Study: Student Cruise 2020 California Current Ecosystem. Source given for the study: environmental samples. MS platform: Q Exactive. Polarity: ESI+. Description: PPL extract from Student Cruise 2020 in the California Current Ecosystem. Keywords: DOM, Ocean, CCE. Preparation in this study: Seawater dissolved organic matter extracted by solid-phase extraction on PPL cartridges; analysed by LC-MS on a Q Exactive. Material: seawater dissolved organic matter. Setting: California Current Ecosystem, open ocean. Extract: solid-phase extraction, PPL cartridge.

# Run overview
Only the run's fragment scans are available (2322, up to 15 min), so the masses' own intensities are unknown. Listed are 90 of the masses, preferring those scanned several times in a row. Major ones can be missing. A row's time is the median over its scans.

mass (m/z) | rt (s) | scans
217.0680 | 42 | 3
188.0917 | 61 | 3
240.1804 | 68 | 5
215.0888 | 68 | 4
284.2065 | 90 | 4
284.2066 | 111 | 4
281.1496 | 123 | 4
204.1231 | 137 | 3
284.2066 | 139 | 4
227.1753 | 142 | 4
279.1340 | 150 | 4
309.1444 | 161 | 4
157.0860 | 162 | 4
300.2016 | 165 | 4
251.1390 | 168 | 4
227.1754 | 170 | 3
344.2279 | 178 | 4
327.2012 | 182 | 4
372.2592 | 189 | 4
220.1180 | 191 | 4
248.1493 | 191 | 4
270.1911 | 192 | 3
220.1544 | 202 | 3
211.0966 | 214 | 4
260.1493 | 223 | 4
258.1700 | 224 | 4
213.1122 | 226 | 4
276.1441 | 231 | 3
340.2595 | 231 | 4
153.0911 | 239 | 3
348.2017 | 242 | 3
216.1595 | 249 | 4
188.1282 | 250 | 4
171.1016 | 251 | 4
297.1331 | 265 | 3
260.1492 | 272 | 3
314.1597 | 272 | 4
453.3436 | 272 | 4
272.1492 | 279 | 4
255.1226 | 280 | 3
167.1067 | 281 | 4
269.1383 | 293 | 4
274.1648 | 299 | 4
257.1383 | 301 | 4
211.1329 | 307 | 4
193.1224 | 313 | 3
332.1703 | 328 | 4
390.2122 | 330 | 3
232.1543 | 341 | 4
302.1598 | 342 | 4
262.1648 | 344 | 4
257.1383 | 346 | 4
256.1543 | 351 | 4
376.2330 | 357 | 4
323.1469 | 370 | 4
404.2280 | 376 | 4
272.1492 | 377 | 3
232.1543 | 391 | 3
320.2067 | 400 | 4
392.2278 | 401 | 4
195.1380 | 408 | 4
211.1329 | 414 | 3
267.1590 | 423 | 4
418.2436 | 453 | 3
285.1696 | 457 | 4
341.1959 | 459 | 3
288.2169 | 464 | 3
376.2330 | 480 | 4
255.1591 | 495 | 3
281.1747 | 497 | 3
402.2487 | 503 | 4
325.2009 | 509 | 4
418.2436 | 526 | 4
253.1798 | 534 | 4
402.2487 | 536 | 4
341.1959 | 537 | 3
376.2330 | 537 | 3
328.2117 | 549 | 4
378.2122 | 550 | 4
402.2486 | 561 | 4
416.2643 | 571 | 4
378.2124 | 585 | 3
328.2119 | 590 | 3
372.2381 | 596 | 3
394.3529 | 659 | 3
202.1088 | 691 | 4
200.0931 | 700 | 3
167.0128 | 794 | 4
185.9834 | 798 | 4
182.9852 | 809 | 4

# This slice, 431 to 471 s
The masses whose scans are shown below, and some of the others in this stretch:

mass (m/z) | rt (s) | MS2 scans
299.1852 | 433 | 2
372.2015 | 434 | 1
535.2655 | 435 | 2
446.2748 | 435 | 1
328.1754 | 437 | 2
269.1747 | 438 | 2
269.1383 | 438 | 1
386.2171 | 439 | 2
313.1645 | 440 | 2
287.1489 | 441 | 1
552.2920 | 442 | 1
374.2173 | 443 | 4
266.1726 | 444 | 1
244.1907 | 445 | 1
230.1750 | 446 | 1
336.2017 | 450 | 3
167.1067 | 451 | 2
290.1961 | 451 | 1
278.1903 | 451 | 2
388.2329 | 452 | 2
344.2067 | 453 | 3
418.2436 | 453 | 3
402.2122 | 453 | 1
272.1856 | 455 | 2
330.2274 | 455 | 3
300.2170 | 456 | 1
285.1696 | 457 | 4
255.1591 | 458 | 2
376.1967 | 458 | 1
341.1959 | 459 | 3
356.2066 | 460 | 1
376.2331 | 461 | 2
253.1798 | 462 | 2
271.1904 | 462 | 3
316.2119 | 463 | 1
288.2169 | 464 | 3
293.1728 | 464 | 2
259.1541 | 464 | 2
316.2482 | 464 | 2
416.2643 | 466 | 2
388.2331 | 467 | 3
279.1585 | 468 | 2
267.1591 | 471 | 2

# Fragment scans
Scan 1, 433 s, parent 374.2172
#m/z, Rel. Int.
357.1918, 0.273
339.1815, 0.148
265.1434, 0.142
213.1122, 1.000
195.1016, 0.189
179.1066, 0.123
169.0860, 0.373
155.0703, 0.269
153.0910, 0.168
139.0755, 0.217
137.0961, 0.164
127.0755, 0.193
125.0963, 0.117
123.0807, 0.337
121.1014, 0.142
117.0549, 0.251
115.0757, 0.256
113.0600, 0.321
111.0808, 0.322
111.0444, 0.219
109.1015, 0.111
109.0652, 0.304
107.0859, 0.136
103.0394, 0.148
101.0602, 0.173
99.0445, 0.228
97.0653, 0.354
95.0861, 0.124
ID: Ion C18H32NO7+, likely [M+NH4]+ of C18H28O7; structure open. (p = 0.98).
Peaks:
- 357.1918: C18H29O7+ loss of NH3
- 339.1815: C18H27O6+ loss of H2O + NH3
- 265.1434: C15H21O4+
- 213.1122: C11H17O4+ loss of C7H15NO3
- 195.1016: C11H15O3+ loss of C7H17NO4
- 179.1066: C11H15O2+ loss of C7H17NO5
- 169.0860: C9H13O3+
- 155.0703: C8H11O3+
- 153.0910: C9H13O2+
- 139.0755: C8H11O2+
- 127.0755: C7H11O2+
- 125.0963: C8H13O+
- 117.0549: C5H9O3+
- 115.0757: C6H11O2+
- 113.0600: C6H9O2+
- 111.0808: C7H11O+
- 111.0444: C6H7O2+
- 109.1015: C8H13+
- 109.0652: C7H9O+
- 107.0859: C8H11+
- 103.0394: C4H7O3+
- 101.0602: C5H9O2+
- 99.0445: C5H7O2+
- 97.0653: C6H9O+
- 95.0861: C7H11+

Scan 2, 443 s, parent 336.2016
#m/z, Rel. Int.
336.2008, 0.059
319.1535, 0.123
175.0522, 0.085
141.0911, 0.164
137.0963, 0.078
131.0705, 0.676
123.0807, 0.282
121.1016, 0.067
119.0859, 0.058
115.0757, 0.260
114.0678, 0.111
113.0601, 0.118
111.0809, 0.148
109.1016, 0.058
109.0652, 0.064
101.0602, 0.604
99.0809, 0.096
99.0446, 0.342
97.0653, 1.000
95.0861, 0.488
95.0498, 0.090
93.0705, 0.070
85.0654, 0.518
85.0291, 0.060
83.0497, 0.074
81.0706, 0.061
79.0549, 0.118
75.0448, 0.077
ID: Ion C15H30NO7+, likely [M+NH4]+ of C15H26O7; structure open. (p = 0.81).
Peaks:
- 336.2008: C15H30NO7+ (precursor)
- 141.0911: C8H13O2+ loss of C7H17NO5
- 131.0705: C6H11O3+
- 119.0859: C9H11+
- 115.0757: C6H11O2+
- 113.0601: C6H9O2+
- 111.0809: C7H11O+
- 109.1016: C8H13+
- 109.0652: C7H9O+
- 101.0602: C5H9O2+
- 99.0809: C6H11O+
- 99.0446: C5H7O2+
- 97.0653: C6H9O+
- 95.0861: C7H11+
- 95.0498: C6H7O+
- 93.0705: C7H9+
- 85.0654: C5H9O+
- 85.0291: C4H5O2+
- 83.0497: C5H7O+
- 81.0706: C6H9+
- 79.0549: C6H7+
- 75.0448: C3H7O2+

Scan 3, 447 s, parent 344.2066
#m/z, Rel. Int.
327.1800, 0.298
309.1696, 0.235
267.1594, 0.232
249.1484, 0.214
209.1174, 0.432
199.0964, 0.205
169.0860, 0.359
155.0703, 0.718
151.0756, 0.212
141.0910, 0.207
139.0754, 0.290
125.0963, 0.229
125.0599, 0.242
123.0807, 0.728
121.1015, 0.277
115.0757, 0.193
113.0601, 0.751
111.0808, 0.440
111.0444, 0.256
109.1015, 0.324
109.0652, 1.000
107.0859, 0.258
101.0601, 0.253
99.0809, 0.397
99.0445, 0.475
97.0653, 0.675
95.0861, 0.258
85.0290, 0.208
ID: Ion C17H30NO6+, likely [M+NH4]+ of C17H26O6; structure open. (p = 0.94).
Peaks:
- 267.1594: C15H23O4+ loss of C2H7NO2
- 209.1174: C12H17O3+ loss of C5H13NO3
- 199.0964: C10H15O4+ loss of C7H15NO2
- 169.0860: C9H13O3+ loss of C8H17NO3
- 155.0703: C8H11O3+ loss of C9H19NO3
- 151.0756: C9H11O2+ loss of C8H19NO4
- 141.0910: C8H13O2+
- 139.0754: C8H11O2+
- 125.0963: C8H13O+
- 125.0599: C7H9O2+
- 115.0757: C6H11O2+
- 113.0601: C6H9O2+
- 111.0808: C7H11O+
- 111.0444: C6H7O2+
- 109.1015: C8H13+
- 109.0652: C7H9O+
- 107.0859: C8H11+
- 101.0601: C5H9O2+
- 99.0809: C6H11O+
- 99.0445: C5H7O2+
- 97.0653: C6H9O+
- 95.0861: C7H11+
- 85.0290: C4H5O2+

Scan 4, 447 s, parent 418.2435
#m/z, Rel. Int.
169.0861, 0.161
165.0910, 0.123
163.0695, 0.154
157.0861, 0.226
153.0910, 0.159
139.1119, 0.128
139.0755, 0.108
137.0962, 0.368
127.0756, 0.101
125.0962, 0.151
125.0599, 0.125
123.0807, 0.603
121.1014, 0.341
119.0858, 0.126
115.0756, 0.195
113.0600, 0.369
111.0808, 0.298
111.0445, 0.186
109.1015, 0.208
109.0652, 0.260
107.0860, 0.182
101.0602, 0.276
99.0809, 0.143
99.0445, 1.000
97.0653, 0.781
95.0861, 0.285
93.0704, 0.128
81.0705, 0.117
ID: Tentative composition C20H36NO8+. (p = 0.80).
Peaks:
- 169.0861: C9H13O3+
- 165.0910: C10H13O2+
- 157.0861: C8H13O3+
- 153.0910: C9H13O2+
- 139.1119: C9H15O+
- 139.0755: C8H11O2+
- 127.0756: C7H11O2+
- 125.0962: C8H13O+
- 125.0599: C7H9O2+
- 119.0858: C9H11+
- 115.0756: C6H11O2+
- 113.0600: C6H9O2+
- 111.0808: C7H11O+
- 111.0445: C6H7O2+
- 109.1015: C8H13+
- 109.0652: C7H9O+
- 107.0860: C8H11+
- 101.0602: C5H9O2+
- 99.0809: C6H11O+
- 99.0445: C5H7O2+
- 97.0653: C6H9O+
- 95.0861: C7H11+
- 93.0704: C7H9+
- 81.0705: C6H9+

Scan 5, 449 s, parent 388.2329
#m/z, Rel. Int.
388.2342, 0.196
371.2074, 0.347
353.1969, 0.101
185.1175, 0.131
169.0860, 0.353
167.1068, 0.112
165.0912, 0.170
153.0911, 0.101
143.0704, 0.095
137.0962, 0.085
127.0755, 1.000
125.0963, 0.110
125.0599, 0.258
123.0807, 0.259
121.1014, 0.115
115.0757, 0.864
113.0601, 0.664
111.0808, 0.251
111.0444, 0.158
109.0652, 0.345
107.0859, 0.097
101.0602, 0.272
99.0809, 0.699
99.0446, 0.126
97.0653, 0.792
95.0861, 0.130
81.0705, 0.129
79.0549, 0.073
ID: Ion C19H34NO7+, likely [M+NH4]+ of C19H30O7; structure open. (p = 0.95).
Peaks:
- 388.2342: C19H34NO7+ (precursor)
- 371.2074: C19H31O7+ loss of NH3
- 353.1969: C19H29O6+ loss of H2O + NH3
- 185.1175: C10H17O3+
- 169.0860: C9H13O3+
- 167.1068: C10H15O2+
- 165.0912: C10H13O2+
- 153.0911: C9H13O2+
- 143.0704: C7H11O3+
- 127.0755: C7H11O2+
- 125.0963: C8H13O+
- 125.0599: C7H9O2+
- 115.0757: C6H11O2+
- 113.0601: C6H9O2+
- 111.0808: C7H11O+
- 111.0444: C6H7O2+
- 109.0652: C7H9O+
- 107.0859: C8H11+
- 101.0602: C5H9O2+
- 99.0809: C6H11O+
- 99.0446: C5H7O2+
- 97.0653: C6H9O+
- 95.0861: C7H11+
- 81.0705: C6H9+
- 79.0549: C6H7+

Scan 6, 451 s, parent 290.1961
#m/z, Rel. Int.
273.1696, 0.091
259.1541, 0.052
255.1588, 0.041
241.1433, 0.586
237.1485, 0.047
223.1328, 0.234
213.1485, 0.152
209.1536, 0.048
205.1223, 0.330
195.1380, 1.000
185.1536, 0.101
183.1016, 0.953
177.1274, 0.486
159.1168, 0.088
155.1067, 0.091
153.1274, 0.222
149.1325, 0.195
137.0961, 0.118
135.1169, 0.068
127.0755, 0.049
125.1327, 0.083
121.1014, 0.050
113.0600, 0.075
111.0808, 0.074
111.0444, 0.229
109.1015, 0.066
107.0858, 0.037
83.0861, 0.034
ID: Ion C14H28NO5+, likely [M+NH4]+ of C14H24O5; structure open. (p = 0.97).
Peaks:
- 259.1541: C13H23O5+ loss of CH5N
- 241.1433: C13H21O4+
- 237.1485: C14H21O3+ loss of 2 H2O + NH3
- 223.1328: C13H19O3+
- 213.1485: C12H21O3+ loss of C2H7NO2
- 209.1536: C13H21O2+
- 205.1223: C13H17O2+
- 195.1380: C12H19O2+
- 185.1536: C11H21O2+ loss of C3H7NO3
- 177.1274: C12H17O+
- 159.1168: C12H15+
- 155.1067: C9H15O2+ loss of C5H13NO3
- 153.1274: C10H17O+ loss of C4H11NO4
- 149.1325: C11H17+
- 135.1169: C10H15+
- 127.0755: C7H11O2+ loss of C7H17NO3
- 125.1327: C9H17+ loss of C5H11NO5
- 113.0600: C6H9O2+ loss of C8H19NO3
- 111.0808: C7H11O+ loss of C7H17NO4
- 111.0444: C6H7O2+
- 109.1015: C8H13+ loss of C6H15NO5

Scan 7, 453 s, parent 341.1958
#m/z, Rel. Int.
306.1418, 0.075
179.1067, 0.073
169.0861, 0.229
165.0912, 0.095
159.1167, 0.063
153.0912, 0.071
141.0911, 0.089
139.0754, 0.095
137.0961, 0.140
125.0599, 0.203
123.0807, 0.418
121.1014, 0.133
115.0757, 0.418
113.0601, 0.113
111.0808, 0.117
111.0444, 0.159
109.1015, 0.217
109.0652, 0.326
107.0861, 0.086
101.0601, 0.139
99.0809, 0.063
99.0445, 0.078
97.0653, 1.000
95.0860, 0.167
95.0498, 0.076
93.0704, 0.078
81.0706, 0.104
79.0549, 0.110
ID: Tentative composition C18H29O6+. (p = 0.80).
Peaks:
- 179.1067: C11H15O2+ loss of C7H14O4
- 169.0861: C9H13O3+ loss of C9H16O3
- 165.0912: C10H13O2+ loss of C8H16O4
- 159.1167: C12H15+ loss of C6H14O6
- 153.0912: C9H13O2+ loss of C9H16O4
- 141.0911: C8H13O2+
- 139.0754: C8H11O2+
- 125.0599: C7H9O2+
- 115.0757: C6H11O2+
- 113.0601: C6H9O2+
- 111.0808: C7H11O+
- 111.0444: C6H7O2+
- 109.1015: C8H13+
- 109.0652: C7H9O+
- 107.0861: C8H11+
- 101.0601: C5H9O2+
- 99.0809: C6H11O+
- 99.0445: C5H7O2+
- 97.0653: C6H9O+
- 95.0860: C7H11+
- 95.0498: C6H7O+
- 93.0704: C7H9+
- 81.0706: C6H9+
- 79.0549: C6H7+

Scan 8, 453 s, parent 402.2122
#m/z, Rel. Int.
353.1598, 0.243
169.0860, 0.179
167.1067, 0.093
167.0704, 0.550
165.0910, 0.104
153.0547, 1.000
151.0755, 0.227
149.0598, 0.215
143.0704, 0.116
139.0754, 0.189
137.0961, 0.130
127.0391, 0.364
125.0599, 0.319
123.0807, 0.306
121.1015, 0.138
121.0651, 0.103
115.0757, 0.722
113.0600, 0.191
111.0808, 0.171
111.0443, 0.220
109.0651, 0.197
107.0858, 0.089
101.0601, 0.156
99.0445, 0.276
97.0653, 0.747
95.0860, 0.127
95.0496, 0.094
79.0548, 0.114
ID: Ion C19H32NO8+, likely [M+NH4]+ of C19H28O8; structure open. (p = 0.99).
Peaks:
- 353.1598: C18H25O7+
- 169.0860: C9H13O3+
- 167.1067: C10H15O2+
- 167.0704: C9H11O3+
- 165.0910: C10H13O2+
- 153.0547: C8H9O3+
- 151.0755: C9H11O2+
- 149.0598: C9H9O2+
- 143.0704: C7H11O3+
- 139.0754: C8H11O2+
- 127.0391: C6H7O3+
- 125.0599: C7H9O2+
- 121.0651: C8H9O+
- 115.0757: C6H11O2+
- 113.0600: C6H9O2+
- 111.0808: C7H11O+
- 111.0443: C6H7O2+
- 109.0651: C7H9O+
- 107.0858: C8H11+
- 101.0601: C5H9O2+
- 99.0445: C5H7O2+
- 97.0653: C6H9O+
- 95.0860: C7H11+
- 95.0496: C6H7O+
- 79.0548: C6H7+
Structure candidates for C19H28O8 [M+NH4]+, most likely first:
- COc1ccc(OC2OC(C)C3OC(C)(OC)C(C)(OC)OC3C2O)cc1 0.08
- C=C1C=CCCOC(=O)C2OC(C)(OC)C(C)(OC)OC2C(=O)OCCC1 0.05
- COC(=O)CC1OC2CC3OC4CC(=O)OC4CCC3OC2(C)CC1(C)O 0.04
- C#CCCCOC(=O)C1OC(C)(OC)C(C)(OC)OC1C(=O)OCCC=C 0.03
- not listed 0.80

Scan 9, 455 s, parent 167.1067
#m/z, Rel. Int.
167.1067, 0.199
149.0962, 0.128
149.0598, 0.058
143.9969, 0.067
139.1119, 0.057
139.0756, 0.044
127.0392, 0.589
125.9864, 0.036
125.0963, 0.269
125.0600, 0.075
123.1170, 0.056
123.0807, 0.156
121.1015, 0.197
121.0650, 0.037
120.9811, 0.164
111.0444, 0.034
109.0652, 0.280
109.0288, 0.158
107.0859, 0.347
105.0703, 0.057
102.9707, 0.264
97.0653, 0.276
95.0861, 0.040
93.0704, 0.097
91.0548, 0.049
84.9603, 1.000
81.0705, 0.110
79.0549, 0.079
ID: Ion C10H15O2+, likely [M+H]+ of C10H14O2; structure open.

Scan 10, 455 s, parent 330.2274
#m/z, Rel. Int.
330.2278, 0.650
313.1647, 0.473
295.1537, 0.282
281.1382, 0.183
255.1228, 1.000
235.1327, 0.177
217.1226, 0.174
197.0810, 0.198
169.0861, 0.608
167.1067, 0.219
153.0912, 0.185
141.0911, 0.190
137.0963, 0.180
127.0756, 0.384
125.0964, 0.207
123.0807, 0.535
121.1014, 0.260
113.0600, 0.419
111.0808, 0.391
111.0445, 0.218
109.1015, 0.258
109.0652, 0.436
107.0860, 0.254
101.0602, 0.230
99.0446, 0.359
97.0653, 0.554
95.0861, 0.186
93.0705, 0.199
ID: Ion C17H32NO5+, likely [M+NH4]+ of C17H28O5; structure open. (p = 0.79).
Peaks:
- 330.2278: C17H32NO5+ (precursor)
- 217.1226: C14H17O2+
- 169.0861: C9H13O3+ loss of C8H19NO2
- 167.1067: C10H15O2+ loss of C7H17NO3
- 153.0912: C9H13O2+ loss of C8H19NO3
- 141.0911: C8H13O2+ loss of C9H19NO3
- 127.0756: C7H11O2+
- 125.0964: C8H13O+
- 113.0600: C6H9O2+
- 111.0808: C7H11O+
- 111.0445: C6H7O2+
- 109.1015: C8H13+
- 109.0652: C7H9O+
- 107.0860: C8H11+
- 101.0602: C5H9O2+
- 99.0446: C5H7O2+
- 97.0653: C6H9O+
- 95.0861: C7H11+
- 93.0705: C7H9+

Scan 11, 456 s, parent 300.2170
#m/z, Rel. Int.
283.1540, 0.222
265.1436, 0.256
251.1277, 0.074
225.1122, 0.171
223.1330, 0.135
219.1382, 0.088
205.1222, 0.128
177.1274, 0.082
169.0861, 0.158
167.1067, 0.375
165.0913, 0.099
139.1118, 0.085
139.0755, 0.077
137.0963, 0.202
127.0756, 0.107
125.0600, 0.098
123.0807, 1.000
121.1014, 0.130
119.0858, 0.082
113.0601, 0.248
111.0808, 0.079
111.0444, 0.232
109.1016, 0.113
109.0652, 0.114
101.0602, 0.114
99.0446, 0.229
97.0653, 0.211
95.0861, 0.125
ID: Ion C16H30NO4+, likely [M+NH4]+ of C16H26O4; structure open. (p = 0.90).
Peaks:
- 223.1330: C13H19O3+
- 219.1382: C14H19O2+
- 205.1222: C13H17O2+
- 169.0861: C9H13O3+ loss of C7H17NO
- 167.1067: C10H15O2+ loss of C6H15NO2
- 165.0913: C10H13O2+
- 139.1118: C9H15O+ loss of C7H15NO3
- 139.0755: C8H11O2+ loss of C8H19NO2
- 127.0756: C7H11O2+ loss of C9H19NO2
- 125.0600: C7H9O2+ loss of C9H21NO2
- 119.0858: C9H11+
- 113.0601: C6H9O2+ loss of C10H21NO2
- 111.0808: C7H11O+ loss of C9H19NO3
- 111.0444: C6H7O2+ loss of C10H23NO2
- 109.1016: C8H13+ loss of C8H17NO4
- 109.0652: C7H9O+ loss of C9H21NO3
- 101.0602: C5H9O2+ loss of C11H21NO2
- 99.0446: C5H7O2+
- 97.0653: C6H9O+
- 95.0861: C7H11+

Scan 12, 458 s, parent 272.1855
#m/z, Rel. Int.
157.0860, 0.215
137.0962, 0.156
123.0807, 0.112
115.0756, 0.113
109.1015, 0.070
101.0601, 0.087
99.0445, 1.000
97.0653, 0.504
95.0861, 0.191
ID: Composition C14H26NO4+; not identified further. (p = 1.00).
Peaks:
- 157.0860: C8H13O3+ loss of C6H13NO
- 115.0756: C6H11O2+ loss of C8H15NO2
- 109.1015: C8H13+ loss of C6H13NO4
- 101.0601: C5H9O2+ loss of C9H17NO2
- 99.0445: C5H7O2+ loss of C9H19NO2
- 97.0653: C6H9O+ loss of C8H17NO3
- 95.0861: C7H11+ loss of C7H15NO4

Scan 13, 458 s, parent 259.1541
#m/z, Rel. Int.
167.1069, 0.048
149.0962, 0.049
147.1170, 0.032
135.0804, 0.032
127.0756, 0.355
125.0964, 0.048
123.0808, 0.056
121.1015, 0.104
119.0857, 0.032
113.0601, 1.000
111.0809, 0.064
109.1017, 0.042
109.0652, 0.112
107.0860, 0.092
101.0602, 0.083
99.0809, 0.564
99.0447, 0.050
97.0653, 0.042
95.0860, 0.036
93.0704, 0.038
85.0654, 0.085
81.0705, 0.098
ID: Ion C13H23O5+, likely [M+H]+ of C13H22O5; structure open. (p = 0.85).
Peaks:
- 167.1069: C10H15O2+ loss of C3H8O3
- 149.0962: C10H13O+
- 127.0756: C7H11O2+ loss of C6H12O3
- 125.0964: C8H13O+ loss of C5H10O4
- 113.0601: C6H9O2+ loss of C7H14O3
- 111.0809: C7H11O+ loss of C6H12O4
- 109.1017: C8H13+ loss of C5H10O5
- 109.0652: C7H9O+ loss of C6H14O4
- 107.0860: C8H11+ loss of C5H12O5
- 101.0602: C5H9O2+ loss of C8H14O3
- 99.0809: C6H11O+ loss of C7H12O4
- 99.0447: C5H7O2+ loss of C8H16O3
- 97.0653: C6H9O+ loss of C7H14O4
- 85.0654: C5H9O+ loss of C8H14O4
- 81.0705: C6H9+ loss of C7H14O5

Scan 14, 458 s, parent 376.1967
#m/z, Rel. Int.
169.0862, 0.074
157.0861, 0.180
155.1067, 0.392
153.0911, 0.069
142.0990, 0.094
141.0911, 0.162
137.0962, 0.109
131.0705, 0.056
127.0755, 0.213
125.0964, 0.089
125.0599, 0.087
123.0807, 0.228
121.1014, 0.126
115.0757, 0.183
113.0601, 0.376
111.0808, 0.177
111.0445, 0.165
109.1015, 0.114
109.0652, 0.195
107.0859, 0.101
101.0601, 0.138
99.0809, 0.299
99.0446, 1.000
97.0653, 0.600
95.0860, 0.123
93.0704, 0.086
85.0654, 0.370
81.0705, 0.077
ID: Composition C17H30NO8+; not identified further. (p = 0.94).
Peaks:
- 169.0862: C9H13O3+
- 157.0861: C8H13O3+
- 155.1067: C9H15O2+
- 153.0911: C9H13O2+
- 141.0911: C8H13O2+
- 131.0705: C6H11O3+
- 127.0755: C7H11O2+
- 125.0964: C8H13O+
- 125.0599: C7H9O2+
- 115.0757: C6H11O2+
- 113.0601: C6H9O2+
- 111.0808: C7H11O+
- 111.0445: C6H7O2+
- 109.1015: C8H13+
- 109.0652: C7H9O+
- 107.0859: C8H11+
- 101.0601: C5H9O2+
- 99.0809: C6H11O+
- 99.0446: C5H7O2+
- 97.0653: C6H9O+
- 95.0860: C7H11+
- 93.0704: C7H9+
- 85.0654: C5H9O+
- 81.0705: C6H9+

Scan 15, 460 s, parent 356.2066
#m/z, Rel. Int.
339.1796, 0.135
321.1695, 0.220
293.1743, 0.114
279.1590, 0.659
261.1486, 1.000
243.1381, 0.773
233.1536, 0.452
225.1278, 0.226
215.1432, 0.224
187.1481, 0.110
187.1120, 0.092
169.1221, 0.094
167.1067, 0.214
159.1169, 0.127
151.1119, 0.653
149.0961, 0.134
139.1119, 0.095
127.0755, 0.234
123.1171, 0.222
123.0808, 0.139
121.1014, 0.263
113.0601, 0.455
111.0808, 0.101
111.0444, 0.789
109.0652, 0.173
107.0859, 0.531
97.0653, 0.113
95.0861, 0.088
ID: Ion C18H30NO6+, likely [M+NH4]+ of C18H26O6; structure open. (p = 0.98).
Peaks:
- 261.1486: C16H21O3+
- 243.1381: C16H19O2+
- 233.1536: C15H21O2+ loss of C3H9NO4
- 225.1278: C16H17O+
- 215.1432: C15H19O+
- 187.1481: C14H19+ loss of C4H11NO6
- 187.1120: C13H15O+
- 169.1221: C10H17O2+ loss of C8H13NO4
- 167.1067: C10H15O2+ loss of C8H15NO4
- 159.1169: C12H15+ loss of C6H15NO6
- 151.1119: C10H15O+
- 149.0961: C10H13O+
- 139.1119: C9H15O+
- 127.0755: C7H11O2+
- 123.1171: C9H15+
- 113.0601: C6H9O2+
- 111.0808: C7H11O+
- 111.0444: C6H7O2+
- 109.0652: C7H9O+
- 107.0859: C8H11+
- 97.0653: C6H9O+
- 95.0861: C7H11+

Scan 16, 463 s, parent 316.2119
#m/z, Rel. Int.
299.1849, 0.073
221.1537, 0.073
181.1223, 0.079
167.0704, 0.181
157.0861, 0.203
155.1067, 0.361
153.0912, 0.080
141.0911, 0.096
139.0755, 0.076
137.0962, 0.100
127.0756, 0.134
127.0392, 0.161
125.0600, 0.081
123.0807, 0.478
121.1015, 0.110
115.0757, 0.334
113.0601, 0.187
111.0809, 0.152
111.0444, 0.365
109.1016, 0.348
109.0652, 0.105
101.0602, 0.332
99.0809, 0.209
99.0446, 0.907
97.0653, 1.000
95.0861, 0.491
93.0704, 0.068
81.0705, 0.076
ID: Composition C16H30NO5+; not identified further. (p = 0.99).
Peaks:
- 221.1537: C14H21O2+
- 181.1223: C11H17O2+ loss of C5H13NO3
- 167.0704: C9H11O3+
- 157.0861: C8H13O3+ loss of C8H17NO2
- 155.1067: C9H15O2+ loss of C7H15NO3
- 153.0912: C9H13O2+ loss of C7H17NO3
- 141.0911: C8H13O2+ loss of C8H17NO3
- 139.0755: C8H11O2+ loss of C8H19NO3
- 127.0756: C7H11O2+ loss of C9H19NO3
- 127.0392: C6H7O3+ loss of C10H23NO2
- 125.0600: C7H9O2+ loss of C9H21NO3
- 115.0757: C6H11O2+
- 113.0601: C6H9O2+
- 111.0809: C7H11O+
- 111.0444: C6H7O2+
- 109.1016: C8H13+
- 109.0652: C7H9O+
- 101.0602: C5H9O2+
- 99.0809: C6H11O+
- 99.0446: C5H7O2+
- 97.0653: C6H9O+
- 95.0861: C7H11+
- 93.0704: C7H9+
- 81.0705: C6H9+

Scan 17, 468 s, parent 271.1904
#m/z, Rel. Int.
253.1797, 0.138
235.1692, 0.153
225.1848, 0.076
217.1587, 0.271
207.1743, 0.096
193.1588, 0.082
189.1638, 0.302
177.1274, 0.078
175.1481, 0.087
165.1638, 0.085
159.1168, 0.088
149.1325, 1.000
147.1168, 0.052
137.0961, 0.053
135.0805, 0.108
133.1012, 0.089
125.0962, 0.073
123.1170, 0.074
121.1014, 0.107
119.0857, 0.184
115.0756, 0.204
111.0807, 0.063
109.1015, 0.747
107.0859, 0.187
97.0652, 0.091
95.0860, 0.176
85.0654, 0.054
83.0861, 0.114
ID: Ion C15H27O4+, likely [M+H]+ of C15H26O4; structure open. (p = 0.92).
Peaks:
- 235.1692: C15H23O2+ loss of 2 H2O
- 225.1848: C14H25O2+ loss of CH2O2
- 217.1587: C15H21O+ loss of 3 H2O
- 207.1743: C14H23O+ loss of CH2O2 + H2O
- 193.1588: C13H21O+ loss of C2H6O3
- 189.1638: C14H21+
- 177.1274: C12H17O+
- 175.1481: C13H19+
- 165.1638: C12H21+ loss of C3H6O4
- 159.1168: C12H15+
- 149.1325: C11H17+ loss of C4H10O4
- 147.1168: C11H15+
- 135.0805: C9H11O+
- 133.1012: C10H13+
- 125.0962: C8H13O+ loss of C7H14O3
- 123.1170: C9H15+ loss of C6H12O4
- 119.0857: C9H11+
- 115.0756: C6H11O2+ loss of C9H16O2
- 111.0807: C7H11O+ loss of C8H16O3
- 109.1015: C8H13+ loss of C7H14O4
- 107.0859: C8H11+ loss of C7H16O4
- 97.0652: C6H9O+ loss of C9H18O3
- 95.0860: C7H11+ loss of C8H16O4
- 85.0654: C5H9O+ loss of C10H18O3
- 83.0861: C6H11+ loss of C9H16O4

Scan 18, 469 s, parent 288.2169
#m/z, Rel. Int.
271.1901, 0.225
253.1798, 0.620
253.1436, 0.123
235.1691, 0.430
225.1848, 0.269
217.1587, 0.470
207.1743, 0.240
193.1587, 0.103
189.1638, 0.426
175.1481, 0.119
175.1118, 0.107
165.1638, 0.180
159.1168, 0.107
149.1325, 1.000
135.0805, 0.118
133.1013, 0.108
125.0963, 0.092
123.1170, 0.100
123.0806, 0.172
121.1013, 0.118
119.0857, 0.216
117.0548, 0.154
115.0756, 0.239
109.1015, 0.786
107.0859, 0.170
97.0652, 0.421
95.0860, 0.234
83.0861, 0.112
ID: Elutes with scan 17, and together they fit one molecule, C15H26O4, as [M+H]+ there and [M+NH4]+ here. The ion is then C15H30NO4+.
Peaks:
- 253.1798: C15H25O3+ loss of H2O + NH3
- 235.1691: C15H23O2+ loss of 2 H2O + NH3
- 225.1848: C14H25O2+ loss of CH5NO2
- 217.1587: C15H21O+
- 207.1743: C14H23O+
- 193.1587: C13H21O+
- 189.1638: C14H21+
- 175.1481: C13H19+
- 175.1118: C12H15O+
- 165.1638: C12H21+ loss of C3H9NO4
- 159.1168: C12H15+
- 149.1325: C11H17+
- 135.0805: C9H11O+
- 133.1013: C10H13+
- 125.0963: C8H13O+ loss of C7H17NO3
- 123.1170: C9H15+ loss of C6H15NO4
- 119.0857: C9H11+
- 117.0548: C5H9O3+ loss of C10H21NO
- 115.0756: C6H11O2+ loss of C9H19NO2
- 109.1015: C8H13+ loss of C7H17NO4
- 107.0859: C8H11+
- 97.0652: C6H9O+ loss of C9H21NO3
- 95.0860: C7H11+ loss of C8H19NO4
- 83.0861: C6H11+

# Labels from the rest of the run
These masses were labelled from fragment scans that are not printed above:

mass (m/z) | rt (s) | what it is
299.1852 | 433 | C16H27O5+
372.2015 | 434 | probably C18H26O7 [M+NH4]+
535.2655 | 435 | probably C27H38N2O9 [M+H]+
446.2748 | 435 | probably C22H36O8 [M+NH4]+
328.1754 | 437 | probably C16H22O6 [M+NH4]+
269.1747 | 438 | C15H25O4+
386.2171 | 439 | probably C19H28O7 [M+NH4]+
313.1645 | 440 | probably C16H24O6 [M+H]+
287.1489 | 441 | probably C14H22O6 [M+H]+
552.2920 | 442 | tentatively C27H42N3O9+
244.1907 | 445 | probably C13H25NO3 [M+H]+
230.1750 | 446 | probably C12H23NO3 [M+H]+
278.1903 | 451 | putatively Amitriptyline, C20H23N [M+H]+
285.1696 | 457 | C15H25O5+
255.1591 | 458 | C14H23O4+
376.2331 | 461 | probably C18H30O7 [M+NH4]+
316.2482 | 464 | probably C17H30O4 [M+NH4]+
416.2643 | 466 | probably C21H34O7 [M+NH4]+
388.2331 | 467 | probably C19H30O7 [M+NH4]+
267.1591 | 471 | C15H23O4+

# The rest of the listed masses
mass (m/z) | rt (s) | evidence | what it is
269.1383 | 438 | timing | probably [M+H-H2O]+ of the molecule that gives 287.1489 (C14H22O6)
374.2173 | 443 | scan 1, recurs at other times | probably C18H28O7 [M+NH4]+ (perhaps background, or a peak's tail)
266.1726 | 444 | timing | probably [M+Na]+ of the molecule that gives 244.1907 (C13H25NO3)
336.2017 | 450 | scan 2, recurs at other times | probably C15H26O7 [M+NH4]+ (perhaps background, or a peak's tail)
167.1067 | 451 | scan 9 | probably C10H14O2 [M+H]+
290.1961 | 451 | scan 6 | probably C14H24O5 [M+NH4]+
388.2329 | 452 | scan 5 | probably C19H30O7 [M+NH4]+
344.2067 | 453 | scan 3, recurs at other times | probably C17H26O6 [M+NH4]+ (perhaps background, or a peak's tail)
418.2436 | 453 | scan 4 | tentatively C20H36NO8+
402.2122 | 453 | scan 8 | probably C19H28O8 [M+NH4]+
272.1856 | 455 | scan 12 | C14H26NO4+
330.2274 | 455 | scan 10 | probably C17H28O5 [M+NH4]+
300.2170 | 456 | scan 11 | probably C16H26O4 [M+NH4]+
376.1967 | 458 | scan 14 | C17H30NO8+
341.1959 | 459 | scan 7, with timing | probably [M+H-H2O]+ of the molecule that gives 376.2331 (C18H30O7)
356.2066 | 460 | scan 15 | probably C18H26O6 [M+NH4]+
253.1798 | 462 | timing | probably [M+H-H2O]+ of the molecule that gives 271.1904 (C15H26O4)
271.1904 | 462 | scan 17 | probably C15H26O4 [M+H]+
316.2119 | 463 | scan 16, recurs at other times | C16H30NO5+ (perhaps background, or a peak's tail)
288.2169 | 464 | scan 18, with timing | probably [M+NH4]+ of the molecule that gives 271.1904 (C15H26O4)
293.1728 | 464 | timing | probably [M+Na]+ of the molecule that gives 271.1904 (C15H26O4)
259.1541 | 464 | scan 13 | probably C13H22O5 [M+H]+
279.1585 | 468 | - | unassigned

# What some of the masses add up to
- At 441 s, 2 masses probably come from one molecule, C14H22O6: 287.1489 [M+H]+ and 269.1383 [M+H-H2O]+.
- At 445 s, 2 masses probably come from one molecule, C13H25NO3: 244.1907 [M+H]+ and 266.1726 [M+Na]+.
- At 461 s, 2 masses probably come from one molecule, C18H30O7: 376.2331 [M+NH4]+ and 341.1959 [M+H-H2O]+.
- At 462 s, 4 masses probably come from one molecule, C15H26O4: 271.1904 [M+H]+, 293.1728 [M+Na]+, 288.2169 [M+NH4]+ and 253.1798 [M+H-H2O]+.